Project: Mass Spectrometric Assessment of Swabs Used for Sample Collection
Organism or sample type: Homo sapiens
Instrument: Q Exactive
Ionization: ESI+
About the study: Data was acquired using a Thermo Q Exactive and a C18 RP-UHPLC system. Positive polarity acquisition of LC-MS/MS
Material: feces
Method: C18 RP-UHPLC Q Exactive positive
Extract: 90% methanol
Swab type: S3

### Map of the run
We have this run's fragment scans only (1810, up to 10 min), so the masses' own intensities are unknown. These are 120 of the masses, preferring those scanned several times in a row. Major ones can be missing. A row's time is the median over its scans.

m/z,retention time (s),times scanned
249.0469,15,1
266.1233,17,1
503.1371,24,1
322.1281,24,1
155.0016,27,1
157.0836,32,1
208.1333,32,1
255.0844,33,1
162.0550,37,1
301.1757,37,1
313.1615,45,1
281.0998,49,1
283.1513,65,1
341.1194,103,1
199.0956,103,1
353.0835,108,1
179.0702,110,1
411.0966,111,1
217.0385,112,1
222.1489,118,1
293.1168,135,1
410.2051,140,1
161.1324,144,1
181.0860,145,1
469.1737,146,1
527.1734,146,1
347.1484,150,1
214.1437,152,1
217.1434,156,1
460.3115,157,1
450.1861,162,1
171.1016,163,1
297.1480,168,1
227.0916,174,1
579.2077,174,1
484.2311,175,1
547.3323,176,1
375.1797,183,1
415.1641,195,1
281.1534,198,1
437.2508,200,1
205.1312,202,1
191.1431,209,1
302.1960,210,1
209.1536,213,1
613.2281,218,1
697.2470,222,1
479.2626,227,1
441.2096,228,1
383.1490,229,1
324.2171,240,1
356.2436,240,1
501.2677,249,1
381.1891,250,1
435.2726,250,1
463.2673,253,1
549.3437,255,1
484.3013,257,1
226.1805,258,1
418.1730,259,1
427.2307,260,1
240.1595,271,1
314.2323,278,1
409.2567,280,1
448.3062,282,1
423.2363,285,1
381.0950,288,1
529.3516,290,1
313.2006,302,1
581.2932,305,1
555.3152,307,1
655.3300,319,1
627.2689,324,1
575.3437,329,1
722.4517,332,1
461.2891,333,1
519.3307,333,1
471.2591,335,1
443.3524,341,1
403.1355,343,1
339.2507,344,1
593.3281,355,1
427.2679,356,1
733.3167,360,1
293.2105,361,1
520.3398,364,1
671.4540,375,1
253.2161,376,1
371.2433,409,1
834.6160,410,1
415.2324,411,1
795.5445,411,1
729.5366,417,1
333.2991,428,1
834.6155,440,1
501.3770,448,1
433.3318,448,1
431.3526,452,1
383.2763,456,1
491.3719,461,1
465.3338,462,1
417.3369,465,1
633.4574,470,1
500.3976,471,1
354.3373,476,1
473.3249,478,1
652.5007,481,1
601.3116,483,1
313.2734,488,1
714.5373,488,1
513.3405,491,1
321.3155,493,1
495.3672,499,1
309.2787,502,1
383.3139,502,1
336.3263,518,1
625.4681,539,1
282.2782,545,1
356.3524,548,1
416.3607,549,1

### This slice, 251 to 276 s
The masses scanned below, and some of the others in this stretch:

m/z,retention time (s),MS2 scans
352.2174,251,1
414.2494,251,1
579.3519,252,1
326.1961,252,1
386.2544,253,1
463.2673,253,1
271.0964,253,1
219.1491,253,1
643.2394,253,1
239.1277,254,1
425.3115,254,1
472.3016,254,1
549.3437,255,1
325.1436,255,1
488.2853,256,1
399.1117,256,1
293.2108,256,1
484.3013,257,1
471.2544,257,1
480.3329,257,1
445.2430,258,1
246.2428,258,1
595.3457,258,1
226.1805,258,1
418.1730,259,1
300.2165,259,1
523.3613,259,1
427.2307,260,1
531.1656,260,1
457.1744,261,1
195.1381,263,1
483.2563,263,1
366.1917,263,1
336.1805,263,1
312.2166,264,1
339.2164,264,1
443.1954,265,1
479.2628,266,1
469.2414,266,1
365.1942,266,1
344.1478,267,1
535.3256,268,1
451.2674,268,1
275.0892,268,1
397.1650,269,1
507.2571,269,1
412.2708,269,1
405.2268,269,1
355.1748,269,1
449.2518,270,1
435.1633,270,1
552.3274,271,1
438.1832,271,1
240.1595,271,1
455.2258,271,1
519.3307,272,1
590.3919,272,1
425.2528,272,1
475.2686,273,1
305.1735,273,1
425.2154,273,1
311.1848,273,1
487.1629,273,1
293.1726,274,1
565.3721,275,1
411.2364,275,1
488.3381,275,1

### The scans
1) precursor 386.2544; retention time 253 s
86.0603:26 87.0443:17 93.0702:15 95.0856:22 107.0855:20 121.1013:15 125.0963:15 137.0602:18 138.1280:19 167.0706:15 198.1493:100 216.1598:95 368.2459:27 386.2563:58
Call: Ion formula probably C20H36NO6+. A better scan would help confirm this.
Peaks:
  386.2563 C20H36NO6+ precursor
  216.1598 C11H22NO3+
  198.1493 C11H20NO2+
  167.0706 C9H11O3+
  137.0602 C8H9O2+
  107.0855 C8H11+
  95.0856 C7H11+
  93.0702 C7H9+
  87.0443 C4H7O2+

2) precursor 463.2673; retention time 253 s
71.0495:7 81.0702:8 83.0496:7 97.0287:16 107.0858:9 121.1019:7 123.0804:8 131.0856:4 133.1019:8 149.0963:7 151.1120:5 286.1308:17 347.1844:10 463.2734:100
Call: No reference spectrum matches. No formula scored well. By mass alone: 151.1120 C10H15O+, 149.0963 C10H13O+, 131.0856 C10H11+, 123.0804 C8H11O+, 107.0858 C8H11+, 97.0287 C5H5O2+, 83.0496 C5H7O+, 81.0702 C6H9+, 71.0495 C4H7O+.

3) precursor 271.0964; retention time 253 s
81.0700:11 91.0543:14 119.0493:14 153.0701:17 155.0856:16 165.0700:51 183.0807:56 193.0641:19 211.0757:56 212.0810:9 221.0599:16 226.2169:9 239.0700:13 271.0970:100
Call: Tentatively COc1cc(C=Cc2ccc(O)c(C=O)c2)ccc1O or a related isomer (C16H14O4, [M+H]+).
Possible structures for C16H14O4 [M+H]+ (probability):
  12% COc1cc(C=Cc2ccc(O)c(C=O)c2)ccc1O
  5% COc1cc(C=Cc2ccc(O)cc2)cc(C=O)c1O (in silico)
  83% not listed
Peaks:
  271.0970 C16H15O4+ precursor
  239.0700 C15H11O3+ loss of CH4O
  221.0599 C15H9O2+
  211.0757 C14H11O2+ loss of C2H4O2
  193.0641 C14H9O+ loss of C2H6O3
  183.0807 C13H11O+ loss of C3H4O3
  165.0700 C13H9+
  155.0856 C12H11+
  153.0701 C12H9+
  119.0493 C8H7O+
  91.0543 C7H7+
  81.0700 C6H9+

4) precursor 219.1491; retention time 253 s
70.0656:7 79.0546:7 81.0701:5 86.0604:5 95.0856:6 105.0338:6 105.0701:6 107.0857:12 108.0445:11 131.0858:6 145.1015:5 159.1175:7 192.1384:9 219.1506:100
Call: Ion formula probably C13H19N2O+.
Peaks:
  219.1506 C13H19N2O+ precursor
  192.1384 C12H18NO+ loss of HCN
  159.1175 C12H15+ loss of CH4N2O
  145.1015 C11H13+ loss of C2H6N2O
  131.0858 C10H11+ loss of C3H8N2O
  108.0445 C6H6NO+
  107.0857 C8H11+
  105.0701 C8H9+
  105.0338 C7H5O+
  95.0856 C7H11+
  86.0604 C4H8NO+
  81.0701 C6H9+
  79.0546 C6H7+
  70.0656 C4H8N+

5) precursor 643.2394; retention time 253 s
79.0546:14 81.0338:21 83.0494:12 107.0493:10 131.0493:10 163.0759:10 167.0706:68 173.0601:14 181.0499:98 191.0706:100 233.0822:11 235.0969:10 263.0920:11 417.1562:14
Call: Formula C33H38O13, ion [M+H]+. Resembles HDPP-syringaresinol (COc1cc(C(=O)C(CO)Oc2c(OC)cc(C3OCC4C(c5cc(OC)c(O)c(OC)c5)OCC34)cc2OC)cc(OC)c1O) but not peak for peak; possibly an isomer.
Peaks:
  417.1562 C22H25O8+
  263.0920 C14H15O5+
  235.0969 C13H15O4+
  233.0822 C13H13O4+
  191.0706 C11H11O3+
  181.0499 C9H9O4+
  173.0601 C11H9O2+
  167.0706 C9H11O3+
  163.0759 C10H11O2+
  131.0493 C9H7O+
  107.0493 C7H7O+
  81.0338 C5H5O+

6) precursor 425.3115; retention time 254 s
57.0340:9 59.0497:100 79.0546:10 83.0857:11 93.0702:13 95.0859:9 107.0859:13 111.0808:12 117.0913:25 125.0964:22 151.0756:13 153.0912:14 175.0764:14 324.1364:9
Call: [M+H]+ of C21H44O8, probably PPG (7), CC(O)COC(C)COC(C)COC(C)COC(C)COC(C)COC(C)CO.
Possible structures for C21H44O8 [M+H]+ (probability):
  77% PPG (7), CC(O)COC(C)COC(C)COC(C)COC(C)COC(C)COC(C)CO
  23% not listed
Peaks:
  175.0764 C11H11O2+
  153.0912 C9H13O2+
  151.0756 C9H11O2+
  117.0913 C6H13O2+
  111.0808 C7H11O+
  107.0859 C8H11+
  95.0859 C7H11+
  93.0702 C7H9+
  83.0857 C6H11+
  79.0546 C6H7+
  59.0497 C3H7O+
  57.0340 C3H5O+

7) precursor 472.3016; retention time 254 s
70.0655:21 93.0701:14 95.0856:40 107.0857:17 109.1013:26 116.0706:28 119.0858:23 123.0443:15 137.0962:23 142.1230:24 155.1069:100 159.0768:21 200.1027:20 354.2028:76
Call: Ion C23H42N3O7+, likely [M+H]+ of C23H41N3O7; structure open.
Peaks:
  354.2028 C17H28N3O5+
  200.1027 C8H14N3O3+
  159.0768 C6H11N2O3+
  155.1069 C9H15O2+
  142.1230 C8H16NO+
  137.0962 C9H13O+
  123.0443 C7H7O2+
  119.0858 C9H11+
  116.0706 C5H10NO2+
  109.1013 C8H13+
  107.0857 C8H11+
  95.0856 C7H11+
  93.0701 C7H9+
  70.0655 C4H8N+

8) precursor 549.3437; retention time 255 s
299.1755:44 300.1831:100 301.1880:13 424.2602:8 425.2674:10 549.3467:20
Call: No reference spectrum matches. Tentative formulas, best first: C32H45N4O4+ 0.16.

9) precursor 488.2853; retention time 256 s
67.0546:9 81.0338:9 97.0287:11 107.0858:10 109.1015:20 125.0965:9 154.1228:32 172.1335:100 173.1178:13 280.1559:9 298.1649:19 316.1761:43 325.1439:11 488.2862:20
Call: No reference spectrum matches. Tentative formulas, best first: C24H42NO9+ 0.83. Assuming C24H42NO9+: assigned ions: 316.1761 C15H26NO6+, 298.1649 C15H24NO5+, 173.1178 C9H17O3+, 172.1335 C9H18NO2+, 154.1228 C9H16NO+, 109.1015 C8H13+, 107.0858 C8H11+, 97.0287 C5H5O2+, 81.0338 C5H5O+, 67.0546 C5H7+.

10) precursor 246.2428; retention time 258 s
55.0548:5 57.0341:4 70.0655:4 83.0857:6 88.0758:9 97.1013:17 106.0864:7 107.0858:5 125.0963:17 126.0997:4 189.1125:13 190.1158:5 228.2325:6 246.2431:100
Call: The ion is C14H32NO2+.
Peaks:
  246.2431 C14H32NO2+ precursor
  228.2325 C14H30NO+ loss of H2O
  107.0858 C8H11+
  97.1013 C7H13+
  83.0857 C6H11+
  57.0341 C3H5O+
  55.0548 C4H7+

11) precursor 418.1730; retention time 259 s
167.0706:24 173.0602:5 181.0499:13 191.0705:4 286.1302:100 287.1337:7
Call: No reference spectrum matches. No formula scored well. Losses from the precursor: C5H8O4 to 286.1302. By mass alone: 167.0706 C9H11O3+.

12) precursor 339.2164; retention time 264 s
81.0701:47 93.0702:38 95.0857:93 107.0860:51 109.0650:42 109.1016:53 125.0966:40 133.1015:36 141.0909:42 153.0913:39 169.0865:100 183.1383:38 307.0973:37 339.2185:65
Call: The ion is C19H31O5+.
Peaks:
  339.2185 C19H31O5+ precursor
  183.1383 C11H19O2+
  169.0865 C9H13O3+
  153.0913 C9H13O2+
  141.0909 C8H13O2+
  109.1016 C8H13+
  109.0650 C7H9O+
  107.0860 C8H11+
  95.0857 C7H11+
  93.0702 C7H9+
  81.0701 C6H9+

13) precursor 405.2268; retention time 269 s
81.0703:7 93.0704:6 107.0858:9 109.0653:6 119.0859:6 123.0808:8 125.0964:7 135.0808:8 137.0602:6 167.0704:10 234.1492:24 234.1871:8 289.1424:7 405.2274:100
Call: Ion formula probably C23H33O6+.
Peaks:
  405.2274 C23H33O6+ precursor
  167.0704 C9H11O3+
  137.0602 C8H9O2+
  135.0808 C9H11O+
  123.0808 C8H11O+
  119.0859 C9H11+
  109.0653 C7H9O+
  107.0858 C8H11+
  93.0704 C7H9+
  81.0703 C6H9+

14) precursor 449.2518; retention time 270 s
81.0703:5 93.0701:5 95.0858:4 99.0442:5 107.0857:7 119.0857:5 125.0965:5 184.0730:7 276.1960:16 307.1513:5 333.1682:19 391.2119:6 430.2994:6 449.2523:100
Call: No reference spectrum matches. No formula scored well. By mass alone: 119.0857 C9H11+, 107.0857 C8H11+, 99.0442 C5H7O2+, 95.0858 C7H11+, 93.0701 C7H9+, 81.0703 C6H9+.

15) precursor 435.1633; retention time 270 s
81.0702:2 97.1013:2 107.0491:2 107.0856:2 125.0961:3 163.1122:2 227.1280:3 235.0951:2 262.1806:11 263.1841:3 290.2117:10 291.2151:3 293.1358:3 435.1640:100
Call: Ion formula probably C20H28NaO9+. A better scan would help confirm this.
Peaks:
  435.1640 C20H28NaO9+ precursor
  293.1358 C14H22NaO5+
  235.0951 C11H16NaO4+
  227.1280 C12H19O4+
  163.1122 C11H15O+
  107.0856 C8H11+
  107.0491 C7H7O+
  97.1013 C7H13+
  81.0702 C6H9+

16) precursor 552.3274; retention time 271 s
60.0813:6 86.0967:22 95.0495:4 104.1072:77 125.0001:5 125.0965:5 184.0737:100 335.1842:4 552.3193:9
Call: Tentatively the lipid PC 18:1;O (C26H50NO9P, [M+H]+).
Peaks:
  184.0737 C5H15NO4P+
  125.0001 C2H6O4P+
  104.1072 C5H14NO+
  95.0495 C6H7O+
  86.0967 C5H12N+
  60.0813 C3H10N+

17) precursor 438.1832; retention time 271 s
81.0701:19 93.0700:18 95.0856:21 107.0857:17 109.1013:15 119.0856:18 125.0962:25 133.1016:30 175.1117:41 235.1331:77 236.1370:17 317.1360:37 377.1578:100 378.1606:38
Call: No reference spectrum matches. No formula scored well. By mass alone: 119.0856 C9H11+, 109.1013 C8H13+, 107.0857 C8H11+, 95.0856 C7H11+, 93.0700 C7H9+, 81.0701 C6H9+.

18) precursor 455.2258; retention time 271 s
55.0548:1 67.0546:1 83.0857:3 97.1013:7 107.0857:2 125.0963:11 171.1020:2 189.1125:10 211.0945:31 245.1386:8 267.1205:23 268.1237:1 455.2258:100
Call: Ion formula probably C21H36NaO9+.
Peaks:
  455.2258 C21H36NaO9+ precursor
  267.1205 C12H20NaO5+
  245.1386 C12H21O5+
  211.0945 C9H16NaO4+
  189.1125 C9H17O4+
  171.1020 C9H15O3+
  107.0857 C8H11+
  97.1013 C7H13+
  83.0857 C6H11+
  67.0546 C5H7+
  55.0548 C4H7+

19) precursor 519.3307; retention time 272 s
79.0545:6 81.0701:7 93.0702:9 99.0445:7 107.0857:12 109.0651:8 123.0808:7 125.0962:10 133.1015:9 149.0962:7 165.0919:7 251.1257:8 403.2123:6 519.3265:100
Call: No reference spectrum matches. No formula scored well. By mass alone: 149.0962 C10H13O+, 123.0808 C8H11O+, 109.0651 C7H9O+, 107.0857 C8H11+, 99.0445 C5H7O2+, 93.0702 C7H9+, 81.0701 C6H9+, 79.0545 C6H7+.

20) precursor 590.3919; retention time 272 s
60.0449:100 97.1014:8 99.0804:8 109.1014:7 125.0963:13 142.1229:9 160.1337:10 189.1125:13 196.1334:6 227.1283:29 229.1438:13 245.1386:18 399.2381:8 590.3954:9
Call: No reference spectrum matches. Tentative formulas, best first: C30H56NO10+ 0.18. By mass alone: 160.1337 C8H18NO2+, 142.1229 C8H16NO+, 109.1014 C8H13+, 99.0804 C6H11O+, 97.1014 C7H13+, 60.0449 C2H6NO+.

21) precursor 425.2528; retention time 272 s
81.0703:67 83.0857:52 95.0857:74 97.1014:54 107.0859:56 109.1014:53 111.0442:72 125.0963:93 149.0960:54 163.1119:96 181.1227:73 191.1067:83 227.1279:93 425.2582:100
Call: Level 3: related to the [M+H-H2O]+ ion of 2-[5-[2-[2-[5-(2-oxopropyl)oxolan-2-yl]propanoyloxy]butyl]oxolan-2-yl]propanoic acid, CCC(CC1CCC(C(C)C(=O)O)O1)OC(=O)C(C)C1CCC(CC(C)=O)O1, with +C2H4O (+44.0262 Da). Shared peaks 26, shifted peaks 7. Ion formula C23H37O7+. The formula is firmer than the structure.
Peaks:
  425.2582 C23H37O7+ precursor
  227.1279 C12H19O4+
  191.1067 C12H15O2+
  181.1227 C11H17O2+
  163.1119 C11H15O+
  149.0960 C10H13O+
  111.0442 C6H7O2+
  109.1014 C8H13+
  107.0859 C8H11+
  97.1014 C7H13+
  95.0857 C7H11+
  81.0703 C6H9+

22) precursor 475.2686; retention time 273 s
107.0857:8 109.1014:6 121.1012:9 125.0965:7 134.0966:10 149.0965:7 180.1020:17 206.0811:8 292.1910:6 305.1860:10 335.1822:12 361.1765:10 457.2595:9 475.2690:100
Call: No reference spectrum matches. No formula scored well. Losses from the precursor: H2O to 457.2595. By mass alone: 149.0965 C10H13O+, 134.0966 C9H12N+, 109.1014 C8H13+, 107.0857 C8H11+.

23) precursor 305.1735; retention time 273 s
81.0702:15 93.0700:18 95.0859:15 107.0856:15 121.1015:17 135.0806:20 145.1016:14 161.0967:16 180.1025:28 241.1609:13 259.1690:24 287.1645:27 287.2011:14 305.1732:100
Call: Ion formula probably C16H26NaO4+. Another ion of the same compound would help confirm this.
Peaks:
  305.1732 C16H26NaO4+ precursor
  161.0967 C11H13O+
  145.1016 C11H13+
  135.0806 C9H11O+
  107.0856 C8H11+
  95.0859 C7H11+
  93.0700 C7H9+
  81.0702 C6H9+

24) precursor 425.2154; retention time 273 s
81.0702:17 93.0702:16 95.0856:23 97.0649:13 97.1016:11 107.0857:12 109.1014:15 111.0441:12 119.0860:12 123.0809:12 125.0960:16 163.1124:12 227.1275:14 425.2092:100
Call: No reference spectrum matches. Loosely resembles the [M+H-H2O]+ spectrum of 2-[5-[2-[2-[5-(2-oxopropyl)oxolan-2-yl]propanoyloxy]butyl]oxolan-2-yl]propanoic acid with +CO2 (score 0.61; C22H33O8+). Tentative formulas, best first: C22H33O8+ 0.27. By mass alone: 163.1124 C11H15O+, 123.0809 C8H11O+, 119.0860 C9H11+, 111.0441 C6H7O2+, 109.1014 C8H13+, 107.0857 C8H11+, 97.1016 C7H13+, 97.0649 C6H9O+, 95.0856 C7H11+, 93.0702 C7H9+, 81.0702 C6H9+.

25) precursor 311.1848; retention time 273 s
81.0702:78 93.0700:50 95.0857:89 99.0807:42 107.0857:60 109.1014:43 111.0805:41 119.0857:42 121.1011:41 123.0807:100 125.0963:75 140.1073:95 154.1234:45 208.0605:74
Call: Ion formula probably C17H27O5+.
Possible structures for C17H26O5 [M+H]+ (probability):
  25% Botrydial, CC(=O)OC1CC(C)C(C=O)C2(O)C1C(C)(C)CC2(C)C=O
  3% CC(=O)OC1CC(C(C)(C)O)OC2CCC(C)=C(C=O)C12C
  72% not listed
Peaks:
  123.0807 C8H11O+
  119.0857 C9H11+
  111.0805 C7H11O+
  109.1014 C8H13+
  107.0857 C8H11+
  99.0807 C6H11O+
  95.0857 C7H11+
  93.0700 C7H9+
  81.0702 C6H9+

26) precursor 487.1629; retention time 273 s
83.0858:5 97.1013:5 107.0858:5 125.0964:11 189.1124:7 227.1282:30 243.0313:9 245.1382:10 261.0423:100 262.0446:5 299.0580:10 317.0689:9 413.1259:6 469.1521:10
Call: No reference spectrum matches. Tentative formulas, best first: C22H31O10S+ 0.35. By mass alone: 107.0858 C8H11+, 97.1013 C7H13+.

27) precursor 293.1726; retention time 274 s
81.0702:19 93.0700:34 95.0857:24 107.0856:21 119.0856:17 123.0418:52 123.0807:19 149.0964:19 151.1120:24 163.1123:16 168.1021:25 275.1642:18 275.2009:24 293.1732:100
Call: Ion C15H26NaO4+, likely [M+Na]+ of C15H26O4; structure open. A better scan would help confirm this.
Peaks:
  293.1732 C15H26NaO4+ precursor
  163.1123 C11H15O+
  151.1120 C10H15O+
  149.0964 C10H13O+
  123.0807 C8H11O+
  123.0418 C5H8NaO2+
  119.0856 C9H11+
  107.0856 C8H11+
  95.0857 C7H11+
  93.0700 C7H9+
  81.0702 C6H9+

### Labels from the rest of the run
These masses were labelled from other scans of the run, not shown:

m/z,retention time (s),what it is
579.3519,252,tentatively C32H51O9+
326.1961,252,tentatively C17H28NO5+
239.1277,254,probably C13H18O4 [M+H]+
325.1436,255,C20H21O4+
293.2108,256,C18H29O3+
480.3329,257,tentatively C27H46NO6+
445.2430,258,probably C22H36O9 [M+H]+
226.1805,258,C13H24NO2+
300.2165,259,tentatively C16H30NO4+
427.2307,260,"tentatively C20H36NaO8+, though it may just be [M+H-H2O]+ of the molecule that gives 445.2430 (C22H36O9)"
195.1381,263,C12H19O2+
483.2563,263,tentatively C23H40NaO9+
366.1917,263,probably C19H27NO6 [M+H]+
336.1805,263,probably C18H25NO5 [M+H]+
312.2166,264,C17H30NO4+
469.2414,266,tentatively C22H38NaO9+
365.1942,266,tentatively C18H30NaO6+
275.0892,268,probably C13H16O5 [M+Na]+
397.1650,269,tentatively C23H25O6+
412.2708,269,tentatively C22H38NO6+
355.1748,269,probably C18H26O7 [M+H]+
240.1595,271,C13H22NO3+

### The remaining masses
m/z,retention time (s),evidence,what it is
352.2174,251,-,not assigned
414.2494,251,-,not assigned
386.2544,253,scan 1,tentatively C20H36NO6+
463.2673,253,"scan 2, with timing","probably [M+K]+ of the molecule that gives 425.3115 (likely PPG (7)), usually a lab contaminant"
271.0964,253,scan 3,"tentatively COc1cc(C=Cc2ccc(O)c(C=O)c2)ccc1O or an isomer, C16H14O4 [M+H]+"
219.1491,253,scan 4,tentatively C13H19N2O+
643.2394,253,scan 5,"tentatively HDPP-syringaresinol or an isomer, C33H38O13 [M+H]+"
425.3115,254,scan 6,"likely PPG (7), C21H44O8 [M+H]+, usually a lab contaminant"
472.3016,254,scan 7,probably C23H41N3O7 [M+H]+
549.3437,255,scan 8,not assigned
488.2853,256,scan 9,not assigned
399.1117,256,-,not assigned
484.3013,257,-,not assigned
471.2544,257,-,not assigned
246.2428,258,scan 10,C14H32NO2+
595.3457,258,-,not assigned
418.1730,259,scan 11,not assigned
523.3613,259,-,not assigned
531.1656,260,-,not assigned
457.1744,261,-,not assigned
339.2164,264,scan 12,C19H31O5+
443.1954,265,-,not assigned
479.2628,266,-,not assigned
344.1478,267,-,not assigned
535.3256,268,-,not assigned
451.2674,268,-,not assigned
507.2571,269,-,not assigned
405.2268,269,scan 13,tentatively C23H33O6+
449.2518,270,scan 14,not assigned
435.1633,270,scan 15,tentatively C20H28NaO9+
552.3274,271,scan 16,"tentatively PC 18:1;O, C26H50NO9P [M+H]+"
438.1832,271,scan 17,not assigned
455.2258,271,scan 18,tentatively C21H36NaO9+
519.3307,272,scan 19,not assigned
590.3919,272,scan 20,not assigned
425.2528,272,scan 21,C23H37O7+
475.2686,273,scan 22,not assigned
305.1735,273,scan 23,tentatively C16H26NaO4+
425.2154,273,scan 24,not assigned
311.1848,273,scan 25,tentatively C17H27O5+
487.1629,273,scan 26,not assigned
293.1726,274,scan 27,probably C15H26O4 [M+Na]+
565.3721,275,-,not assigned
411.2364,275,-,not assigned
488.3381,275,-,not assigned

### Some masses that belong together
- At 254 s, 2 masses probably come from one molecule, likely PPG (7) (C21H44O8), usually a lab contaminant: 425.3115 [M+H]+ and 463.2673 [M+K]+.